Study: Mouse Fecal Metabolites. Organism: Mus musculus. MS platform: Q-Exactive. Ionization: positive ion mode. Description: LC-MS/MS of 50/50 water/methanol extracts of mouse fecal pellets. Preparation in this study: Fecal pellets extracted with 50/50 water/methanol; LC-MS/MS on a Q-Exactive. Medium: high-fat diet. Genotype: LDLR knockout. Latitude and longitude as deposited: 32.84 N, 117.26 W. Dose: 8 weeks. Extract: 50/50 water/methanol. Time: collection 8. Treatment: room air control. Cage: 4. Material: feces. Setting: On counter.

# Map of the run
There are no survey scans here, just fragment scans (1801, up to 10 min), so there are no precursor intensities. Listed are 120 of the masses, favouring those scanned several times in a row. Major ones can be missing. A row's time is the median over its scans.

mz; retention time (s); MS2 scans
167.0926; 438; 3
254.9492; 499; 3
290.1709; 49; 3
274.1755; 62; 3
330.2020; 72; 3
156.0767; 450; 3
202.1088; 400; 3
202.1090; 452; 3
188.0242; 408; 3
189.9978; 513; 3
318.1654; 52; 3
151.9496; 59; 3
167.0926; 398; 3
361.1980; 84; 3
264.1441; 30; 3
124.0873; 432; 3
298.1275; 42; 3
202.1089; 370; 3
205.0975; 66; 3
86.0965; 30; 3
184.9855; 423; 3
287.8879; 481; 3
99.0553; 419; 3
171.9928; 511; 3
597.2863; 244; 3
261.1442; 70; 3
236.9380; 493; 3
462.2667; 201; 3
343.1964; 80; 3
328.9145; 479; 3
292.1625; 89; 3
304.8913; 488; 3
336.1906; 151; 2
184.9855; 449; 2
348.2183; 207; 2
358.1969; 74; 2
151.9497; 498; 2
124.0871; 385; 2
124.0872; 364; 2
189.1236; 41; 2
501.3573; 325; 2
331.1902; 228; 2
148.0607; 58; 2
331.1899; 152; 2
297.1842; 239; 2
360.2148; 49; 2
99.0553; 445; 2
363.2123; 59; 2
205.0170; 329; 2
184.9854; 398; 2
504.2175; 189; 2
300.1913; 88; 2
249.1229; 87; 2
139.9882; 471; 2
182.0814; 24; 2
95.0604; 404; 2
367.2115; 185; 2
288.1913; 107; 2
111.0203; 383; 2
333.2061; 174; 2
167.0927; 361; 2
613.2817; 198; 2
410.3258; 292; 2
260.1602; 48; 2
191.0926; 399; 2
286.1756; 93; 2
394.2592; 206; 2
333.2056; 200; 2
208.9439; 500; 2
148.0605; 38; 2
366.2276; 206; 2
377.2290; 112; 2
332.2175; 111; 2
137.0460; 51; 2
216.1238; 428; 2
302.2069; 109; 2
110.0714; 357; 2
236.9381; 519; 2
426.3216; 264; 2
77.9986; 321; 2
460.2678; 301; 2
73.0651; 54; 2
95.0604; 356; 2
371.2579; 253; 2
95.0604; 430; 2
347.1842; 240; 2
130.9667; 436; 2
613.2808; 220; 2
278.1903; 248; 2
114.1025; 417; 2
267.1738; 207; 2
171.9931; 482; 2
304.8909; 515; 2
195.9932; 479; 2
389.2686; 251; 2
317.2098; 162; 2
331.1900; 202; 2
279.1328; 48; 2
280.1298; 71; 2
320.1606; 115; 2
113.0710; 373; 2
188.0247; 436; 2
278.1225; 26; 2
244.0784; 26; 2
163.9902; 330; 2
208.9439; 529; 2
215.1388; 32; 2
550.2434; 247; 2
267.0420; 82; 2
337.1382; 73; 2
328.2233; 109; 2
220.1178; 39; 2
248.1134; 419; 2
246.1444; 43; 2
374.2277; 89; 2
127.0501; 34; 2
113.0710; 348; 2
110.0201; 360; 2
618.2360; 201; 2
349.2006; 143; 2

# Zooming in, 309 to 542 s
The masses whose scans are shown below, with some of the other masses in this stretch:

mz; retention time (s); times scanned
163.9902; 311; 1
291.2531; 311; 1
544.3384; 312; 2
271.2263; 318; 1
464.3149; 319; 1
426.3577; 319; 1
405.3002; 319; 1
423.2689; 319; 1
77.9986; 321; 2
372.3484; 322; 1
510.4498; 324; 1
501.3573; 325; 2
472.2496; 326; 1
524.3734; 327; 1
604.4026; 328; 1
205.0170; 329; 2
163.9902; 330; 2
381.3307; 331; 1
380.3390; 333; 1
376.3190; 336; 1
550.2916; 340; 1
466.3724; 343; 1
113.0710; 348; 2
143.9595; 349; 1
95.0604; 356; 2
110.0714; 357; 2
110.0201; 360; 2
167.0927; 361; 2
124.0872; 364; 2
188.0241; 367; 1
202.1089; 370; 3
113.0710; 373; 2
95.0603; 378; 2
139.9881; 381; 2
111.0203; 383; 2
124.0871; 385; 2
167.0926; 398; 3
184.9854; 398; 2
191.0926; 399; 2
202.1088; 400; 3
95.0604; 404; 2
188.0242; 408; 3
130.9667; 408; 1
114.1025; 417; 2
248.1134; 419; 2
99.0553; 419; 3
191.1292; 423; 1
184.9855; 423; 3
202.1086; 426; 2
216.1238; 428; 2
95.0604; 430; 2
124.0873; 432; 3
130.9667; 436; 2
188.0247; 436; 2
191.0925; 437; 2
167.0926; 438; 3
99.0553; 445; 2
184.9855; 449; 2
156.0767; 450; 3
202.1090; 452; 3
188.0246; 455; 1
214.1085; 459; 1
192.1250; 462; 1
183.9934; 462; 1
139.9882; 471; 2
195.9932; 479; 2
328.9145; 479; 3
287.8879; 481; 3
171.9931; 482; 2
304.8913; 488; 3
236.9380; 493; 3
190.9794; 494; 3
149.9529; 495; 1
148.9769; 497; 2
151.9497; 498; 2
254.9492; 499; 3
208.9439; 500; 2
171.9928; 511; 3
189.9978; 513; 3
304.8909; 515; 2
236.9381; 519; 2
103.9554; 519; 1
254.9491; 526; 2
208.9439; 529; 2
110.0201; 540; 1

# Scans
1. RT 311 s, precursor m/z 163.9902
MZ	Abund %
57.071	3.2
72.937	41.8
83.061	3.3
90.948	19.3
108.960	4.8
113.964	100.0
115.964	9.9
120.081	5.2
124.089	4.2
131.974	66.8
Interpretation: Likely inorganic or metal-containing ion.

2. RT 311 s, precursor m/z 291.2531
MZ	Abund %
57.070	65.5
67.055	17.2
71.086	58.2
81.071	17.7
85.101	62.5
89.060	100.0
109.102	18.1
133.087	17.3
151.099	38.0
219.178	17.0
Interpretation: Likely formula C16H34O4 ([M+H]+, ion C16H35O4+). Likely class: Organooxygen compounds.
Peak assignments: 57.070: C4H9+ | 67.055: C5H7+ | 71.086: C5H11+ | 81.071: C6H9+ | 85.101: C6H13+
Possible structures for C16H34O4 [M+H]+ (probability): 2-[2-(2-decoxyethoxy)ethoxy]ethanol, CCCCCCCCCCOCCOCCOCCO (43%) | none of these (57%)

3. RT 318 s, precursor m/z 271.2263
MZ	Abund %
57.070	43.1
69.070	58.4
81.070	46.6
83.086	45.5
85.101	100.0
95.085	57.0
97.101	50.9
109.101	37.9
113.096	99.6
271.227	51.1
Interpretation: Level 3: related to the [M+H-H2O]+ ion of 8-hydroxy-8-(3-octyloxiran-2-yl)octanoic acid, CCCCCCCCC1OC1C(O)CCCCCCC(=O)O, with -C2H2 (-26.0157 Da). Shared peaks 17, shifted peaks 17. Ion formula C16H31O3+. Treat the relationship as a lead only.
Peak assignments: 57.070: C4H9+ | 69.070: C5H9+ | 81.070: C6H9+ (loss of C10H22O3) | 83.086: C6H11+ (loss of C10H20O3) | 85.101: C6H13+ (loss of C10H18O3) | 95.085: C7H11+ (loss of C9H20O3) | 97.101: C7H13+ (loss of C9H18O3) | 109.101: C8H13+ (loss of C8H18O3) | 271.227: C16H31O3+ precursor

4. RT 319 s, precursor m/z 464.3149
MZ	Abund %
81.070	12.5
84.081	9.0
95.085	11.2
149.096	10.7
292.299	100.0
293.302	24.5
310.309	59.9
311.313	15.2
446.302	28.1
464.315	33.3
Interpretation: Likely formula C23H46NO6P ([M+H]+, ion C23H47NO6P+).
Peak assignments: 81.070: C6H9+ | 84.081: C5H10N+ | 95.085: C7H11+ | 149.096: C10H13O+ | 292.299: C20H38N+ (loss of C3H9O6P) | 310.309: C20H40NO+ (loss of C3H7O5P) | 446.302: C23H45NO5P+ (loss of H2O) | 464.315: C23H47NO6P+ precursor
Possible structures for C23H46NO6P [M+H]+ (probability): CCCCCC=CCC=CCCCCCCCCNCCOP(=O)(O)OCC(O)CO (in silico) (13%) | none of these (87%)

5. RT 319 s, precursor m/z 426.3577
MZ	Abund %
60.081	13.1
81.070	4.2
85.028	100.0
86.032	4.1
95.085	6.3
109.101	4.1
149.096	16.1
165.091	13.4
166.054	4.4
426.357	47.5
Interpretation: Fragments are those of a acylcarnitine. Mass fits CAR 18:1, C25H47NO4, as [M+H]+.
Peak assignments: 60.081: C3H10N+ | 81.070: C6H9+ | 85.028: C4H5O2+ | 95.085: C7H11+ | 109.101: C8H13+ | 149.096: C10H13O+ | 165.091: C10H13O2+ | 426.357: C25H48NO4+ precursor

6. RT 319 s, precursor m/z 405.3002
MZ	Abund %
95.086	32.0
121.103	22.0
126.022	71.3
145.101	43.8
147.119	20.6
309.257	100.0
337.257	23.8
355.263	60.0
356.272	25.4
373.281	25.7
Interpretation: Likely methyl (3alpha)-3-hydroxy-12-oxocholan-24-oate, COC(=O)CCC(C)C1CCC2C3CCC4CC(O)CCC4(C)C3CC(=O)C12C or a close isomer (C25H40O4, [M+H]+). A better scan would help confirm this.
Peak assignments: 95.086: C7H11+ | 145.101: C11H13+ | 309.257: C23H33+ | 355.263: C24H35O2+ | 356.272: C24H36O2+•
Possible structures for C25H40O4 [M+H]+ (probability): methyl (3alpha)-3-hydroxy-12-oxocholan-24-oate, COC(=O)CCC(C)C1CCC2C3CCC4CC(O)CCC4(C)C3CC(=O)C12C (17%) | COC(=O)CCC(C)C1CCC2C3CCC4CCCCC4(C)C3C(O)C(=O)C12C (5%) | COC1CCC2(C)C(CCC3C2CC(=O)C2(C)C(C(C)CCC(=O)O)CCC32)C1 (5%) | none of these (73%)

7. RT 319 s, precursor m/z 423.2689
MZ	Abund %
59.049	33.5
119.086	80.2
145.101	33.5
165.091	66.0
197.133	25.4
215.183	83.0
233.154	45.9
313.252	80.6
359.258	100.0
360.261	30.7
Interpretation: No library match. Ranked ion formulas (unconfirmed): C23H39N2O3S+ 0.15. By mass alone: 145.101 C11H13+, 119.086 C9H11+, 59.049 C3H7O+.

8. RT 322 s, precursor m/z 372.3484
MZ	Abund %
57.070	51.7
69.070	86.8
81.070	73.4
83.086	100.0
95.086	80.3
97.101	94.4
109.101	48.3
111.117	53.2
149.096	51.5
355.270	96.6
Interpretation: Composition C22H46NO3+; not identified further.
Peak assignments: 57.070: C4H9+ | 69.070: C5H9+ | 81.070: C6H9+ | 83.086: C6H11+ | 95.086: C7H11+ | 97.101: C7H13+ | 109.101: C8H13+ | 111.117: C8H15+ | 149.096: C10H13O+

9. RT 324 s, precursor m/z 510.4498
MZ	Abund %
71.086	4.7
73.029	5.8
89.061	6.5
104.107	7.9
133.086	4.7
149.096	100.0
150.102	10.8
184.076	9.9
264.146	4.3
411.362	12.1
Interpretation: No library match. Ranked ion formulas (unconfirmed): C31H60NO4+ 0.51. Assuming C31H60NO4+: assigned product ions: 411.362 C29H47O+, 149.096 C10H13O+, 104.107 C5H14NO+, 73.029 C3H5O2+, 71.086 C5H11+.

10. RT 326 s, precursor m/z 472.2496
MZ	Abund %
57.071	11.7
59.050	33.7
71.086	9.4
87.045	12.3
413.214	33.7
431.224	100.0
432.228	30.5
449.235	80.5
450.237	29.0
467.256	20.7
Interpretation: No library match. No formula scored well. By mass alone: 87.045 C4H7O2+, 71.086 C5H11+, 59.050 C3H7O+, 57.071 C4H9+.

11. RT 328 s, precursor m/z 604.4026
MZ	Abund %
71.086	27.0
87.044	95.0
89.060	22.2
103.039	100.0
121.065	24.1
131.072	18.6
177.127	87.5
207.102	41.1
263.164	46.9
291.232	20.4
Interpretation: Likely formula C31H54O10 ([M+NH4]+, ion C31H58NO10+).
Peak assignments: 71.086: C5H11+ | 87.044: C4H7O2+ | 89.060: C4H9O2+ | 103.039: C4H7O3+ | 121.065: C8H9O+ | 177.127: C12H17O+ | 207.102: C12H15O3+ | 263.164: C16H23O3+ | 291.232: C19H31O2+

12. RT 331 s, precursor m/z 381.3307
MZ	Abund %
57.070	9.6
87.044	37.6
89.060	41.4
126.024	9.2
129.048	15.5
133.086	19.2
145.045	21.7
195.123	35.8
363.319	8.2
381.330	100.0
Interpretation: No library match. No formula scored well. Neutral losses: H2O to 363.319. By mass alone: 89.060 C4H9O2+, 87.044 C4H7O2+, 57.070 C4H9+. Often a marker: 89.060 (polyethylene glycol unit); isomers are possible.

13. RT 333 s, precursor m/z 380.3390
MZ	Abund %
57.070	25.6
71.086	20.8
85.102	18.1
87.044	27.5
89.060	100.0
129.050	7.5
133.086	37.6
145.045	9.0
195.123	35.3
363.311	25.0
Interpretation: Likely 3,6,9,12-Tetraoxatetracosan-1-ol, CCCCCCCCCCCCOCCOCCOCCOCCO or a close isomer (C20H42O5, [M+NH4]+).
Peak assignments: 57.070: C4H9+ | 71.086: C5H11+ | 85.102: C6H13+ | 87.044: C4H7O2+ | 195.123: C8H19O5+ (loss of C12H27N) | 363.311: C20H43O5+ (loss of NH3)

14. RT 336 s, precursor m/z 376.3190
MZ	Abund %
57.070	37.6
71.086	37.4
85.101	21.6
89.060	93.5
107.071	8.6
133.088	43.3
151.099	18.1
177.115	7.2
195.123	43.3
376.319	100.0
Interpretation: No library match. No formula scored well. By mass alone: 107.071 C4H11O3+, 89.060 C4H9O2+, 85.101 C6H13+, 71.086 C5H11+, 57.070 C4H9+. Often a marker: 89.060 (polyethylene glycol unit); isomers are possible.

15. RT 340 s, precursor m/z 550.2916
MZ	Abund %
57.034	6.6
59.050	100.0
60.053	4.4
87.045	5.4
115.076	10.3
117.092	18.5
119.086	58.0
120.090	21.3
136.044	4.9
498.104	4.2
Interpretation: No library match. Ranked ion formulas (unconfirmed): C27H46NNaO7P+ 0.30. By mass alone: 119.086 C9H11+, 115.076 C6H11O2+, 87.045 C4H7O2+, 59.050 C3H7O+, 57.034 C3H5O+.

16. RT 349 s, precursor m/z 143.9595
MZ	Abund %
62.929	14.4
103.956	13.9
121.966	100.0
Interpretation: Likely inorganic or metal-containing ion. A better scan would help confirm this.

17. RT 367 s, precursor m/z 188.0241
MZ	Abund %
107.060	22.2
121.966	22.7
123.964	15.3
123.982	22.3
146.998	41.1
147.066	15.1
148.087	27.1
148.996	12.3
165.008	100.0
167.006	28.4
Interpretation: Likely iron adduct ion: FeC5H12N2O2+.

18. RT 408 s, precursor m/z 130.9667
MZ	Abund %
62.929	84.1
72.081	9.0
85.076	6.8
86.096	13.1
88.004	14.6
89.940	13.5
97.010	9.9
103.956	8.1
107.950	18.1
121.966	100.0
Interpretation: Likely copper adduct ion: CuC3H4N2+.

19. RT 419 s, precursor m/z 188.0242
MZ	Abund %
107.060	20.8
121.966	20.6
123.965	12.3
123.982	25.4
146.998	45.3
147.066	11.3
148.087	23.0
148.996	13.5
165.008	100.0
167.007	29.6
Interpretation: Likely iron adduct ion: FeC5H12N2O2+.

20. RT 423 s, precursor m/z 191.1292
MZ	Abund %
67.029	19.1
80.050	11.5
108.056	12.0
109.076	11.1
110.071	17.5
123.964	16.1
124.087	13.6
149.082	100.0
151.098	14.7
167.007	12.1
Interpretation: Tentative composition C10H15N4+. The call may need more than this one scan.
Peak assignments: 67.029: C3H3N2+ (loss of C7H12N2) | 80.050: C5H6N+ (loss of C5H9N3) | 108.056: C5H6N3+ (loss of C5H9N) | 109.076: C6H9N2+ (loss of C4H6N2) | 110.071: C5H8N3+ (loss of C5H7N) | 124.087: C6H10N3+ (loss of C4H5N) | 149.082: C7H9N4+ (loss of C3H6) | 151.098: C7H11N4+ (loss of C3H4)

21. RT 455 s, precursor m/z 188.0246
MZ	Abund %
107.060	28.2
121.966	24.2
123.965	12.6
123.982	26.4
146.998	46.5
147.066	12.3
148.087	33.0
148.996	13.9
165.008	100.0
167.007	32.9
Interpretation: Likely iron adduct ion: FeC5H12N2O2+.

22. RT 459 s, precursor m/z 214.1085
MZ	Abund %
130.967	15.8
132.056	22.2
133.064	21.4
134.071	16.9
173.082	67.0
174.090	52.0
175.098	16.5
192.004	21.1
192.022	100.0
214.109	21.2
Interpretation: Composition C11H12N5+; not identified further. A better scan would help confirm this.
Peak assignments: 132.056: C7H6N3+ (loss of C4H6N2) | 133.064: C7H7N3+• | 134.071: C7H8N3+ (loss of C4H4N2) | 173.082: C9H9N4+ (loss of C2H3N) | 174.090: C9H10N4+• | 175.098: C9H11N4+ (loss of C2HN) | 214.109: C11H12N5+ precursor

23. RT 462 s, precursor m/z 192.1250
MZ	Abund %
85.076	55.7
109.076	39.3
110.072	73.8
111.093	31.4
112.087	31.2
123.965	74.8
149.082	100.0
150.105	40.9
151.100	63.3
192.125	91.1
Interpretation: Tentative composition C9H14N5+.
Peak assignments: 85.076: C4H9N2+ (loss of C5H5N3) | 109.076: C6H9N2+ (loss of C3H5N3) | 110.072: C5H8N3+ (loss of C4H6N2) | 112.087: C5H10N3+ (loss of C4H4N2) | 149.082: C7H9N4+ (loss of C2H5N) | 192.125: C9H14N5+ precursor

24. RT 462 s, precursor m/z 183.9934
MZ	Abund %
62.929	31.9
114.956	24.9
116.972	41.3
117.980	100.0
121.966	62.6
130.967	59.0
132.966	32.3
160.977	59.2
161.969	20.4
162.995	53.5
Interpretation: Likely inorganic or metal-containing ion.

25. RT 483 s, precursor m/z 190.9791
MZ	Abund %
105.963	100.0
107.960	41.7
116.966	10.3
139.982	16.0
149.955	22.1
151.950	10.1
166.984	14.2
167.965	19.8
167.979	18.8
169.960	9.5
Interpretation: Likely inorganic or metal-containing ion.

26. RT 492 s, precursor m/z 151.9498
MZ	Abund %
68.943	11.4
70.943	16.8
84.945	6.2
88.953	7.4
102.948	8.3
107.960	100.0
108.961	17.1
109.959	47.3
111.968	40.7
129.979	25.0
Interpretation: Likely inorganic or metal-containing ion.

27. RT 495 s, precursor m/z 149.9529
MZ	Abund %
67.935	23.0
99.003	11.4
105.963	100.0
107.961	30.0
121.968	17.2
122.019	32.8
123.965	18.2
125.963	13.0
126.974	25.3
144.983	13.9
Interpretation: Likely inorganic or metal-containing ion.

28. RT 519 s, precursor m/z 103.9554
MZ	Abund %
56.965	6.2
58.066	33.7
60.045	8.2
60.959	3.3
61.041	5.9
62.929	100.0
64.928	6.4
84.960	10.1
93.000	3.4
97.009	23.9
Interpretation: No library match. No formula scored well.

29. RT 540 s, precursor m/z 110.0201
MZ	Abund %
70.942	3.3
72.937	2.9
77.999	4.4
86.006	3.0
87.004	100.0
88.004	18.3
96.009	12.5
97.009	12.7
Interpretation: Likely inorganic or metal-containing ion. A better scan would help confirm this.

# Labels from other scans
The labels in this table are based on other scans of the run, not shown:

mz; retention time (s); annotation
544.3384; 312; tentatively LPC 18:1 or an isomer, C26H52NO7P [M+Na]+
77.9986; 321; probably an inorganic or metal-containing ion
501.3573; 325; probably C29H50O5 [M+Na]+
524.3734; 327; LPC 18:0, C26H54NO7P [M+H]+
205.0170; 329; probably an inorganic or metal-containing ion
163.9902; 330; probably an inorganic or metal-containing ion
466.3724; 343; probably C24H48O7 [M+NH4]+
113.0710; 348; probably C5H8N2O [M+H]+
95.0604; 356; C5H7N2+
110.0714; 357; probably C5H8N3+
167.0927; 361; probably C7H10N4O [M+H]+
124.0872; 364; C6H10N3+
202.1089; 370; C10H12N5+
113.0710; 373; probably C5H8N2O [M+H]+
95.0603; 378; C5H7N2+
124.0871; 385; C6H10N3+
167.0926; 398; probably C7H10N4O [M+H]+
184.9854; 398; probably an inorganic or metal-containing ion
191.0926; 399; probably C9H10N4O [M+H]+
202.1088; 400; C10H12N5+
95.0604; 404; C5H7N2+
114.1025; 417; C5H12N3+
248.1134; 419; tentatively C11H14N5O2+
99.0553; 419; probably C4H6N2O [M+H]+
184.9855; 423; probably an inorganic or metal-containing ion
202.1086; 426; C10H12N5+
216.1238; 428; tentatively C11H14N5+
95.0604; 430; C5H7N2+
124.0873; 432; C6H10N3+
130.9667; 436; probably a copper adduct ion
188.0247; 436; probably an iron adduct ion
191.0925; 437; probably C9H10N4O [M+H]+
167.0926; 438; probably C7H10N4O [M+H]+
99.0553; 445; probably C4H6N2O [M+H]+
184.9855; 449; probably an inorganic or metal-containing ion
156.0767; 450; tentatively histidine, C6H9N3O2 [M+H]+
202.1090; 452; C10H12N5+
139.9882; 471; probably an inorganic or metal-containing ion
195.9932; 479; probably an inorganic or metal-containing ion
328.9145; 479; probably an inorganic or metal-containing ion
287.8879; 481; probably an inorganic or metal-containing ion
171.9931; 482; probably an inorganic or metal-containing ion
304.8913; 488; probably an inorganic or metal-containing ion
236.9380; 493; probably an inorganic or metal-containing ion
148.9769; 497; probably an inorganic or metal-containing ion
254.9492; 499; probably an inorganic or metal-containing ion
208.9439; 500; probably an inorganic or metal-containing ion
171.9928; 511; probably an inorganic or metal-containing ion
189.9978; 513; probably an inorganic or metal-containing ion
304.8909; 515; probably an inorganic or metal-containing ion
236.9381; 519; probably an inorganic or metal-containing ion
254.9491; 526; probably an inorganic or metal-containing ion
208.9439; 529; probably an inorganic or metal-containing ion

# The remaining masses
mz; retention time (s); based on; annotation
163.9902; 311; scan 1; probably an inorganic or metal-containing ion
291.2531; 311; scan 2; probably C16H34O4 [M+H]+
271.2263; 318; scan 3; C16H31O3+
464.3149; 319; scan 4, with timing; probably C23H46NO6P [M+H]+, though it may just be [M+K]+ of the molecule that gives 426.3577 (CAR 18:1)
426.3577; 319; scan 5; CAR 18:1, C25H47NO4 [M+H]+
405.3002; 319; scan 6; likely methyl (3alpha)-3-hydroxy-12-oxocholan-24-oate or an isomer, C25H40O4 [M+H]+
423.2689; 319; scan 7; unassigned
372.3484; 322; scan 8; C22H46NO3+
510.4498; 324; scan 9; unassigned
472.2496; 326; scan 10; unassigned
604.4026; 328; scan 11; probably C31H54O10 [M+NH4]+
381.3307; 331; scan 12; unassigned
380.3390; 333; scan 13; likely 3,6,9,12-Tetraoxatetracosan-1-ol or an isomer, C20H42O5 [M+NH4]+, usually a lab contaminant
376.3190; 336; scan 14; unassigned
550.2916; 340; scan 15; unassigned
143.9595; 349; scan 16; probably an inorganic or metal-containing ion
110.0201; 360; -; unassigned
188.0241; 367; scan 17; probably an iron adduct ion
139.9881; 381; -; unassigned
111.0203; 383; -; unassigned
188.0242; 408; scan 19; probably an iron adduct ion
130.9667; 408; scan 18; probably a copper adduct ion
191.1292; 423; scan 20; tentatively C10H15N4+
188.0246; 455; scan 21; probably an iron adduct ion
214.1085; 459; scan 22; probably C11H12N5+
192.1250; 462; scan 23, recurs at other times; tentatively C9H14N5+ (perhaps background, or a peak's tail)
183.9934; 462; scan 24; probably an inorganic or metal-containing ion
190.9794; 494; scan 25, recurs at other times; probably an inorganic or metal-containing ion (perhaps background, or a peak's tail)
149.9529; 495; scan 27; probably an inorganic or metal-containing ion
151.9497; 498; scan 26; probably an inorganic or metal-containing ion
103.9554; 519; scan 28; unassigned
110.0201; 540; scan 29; probably an inorganic or metal-containing ion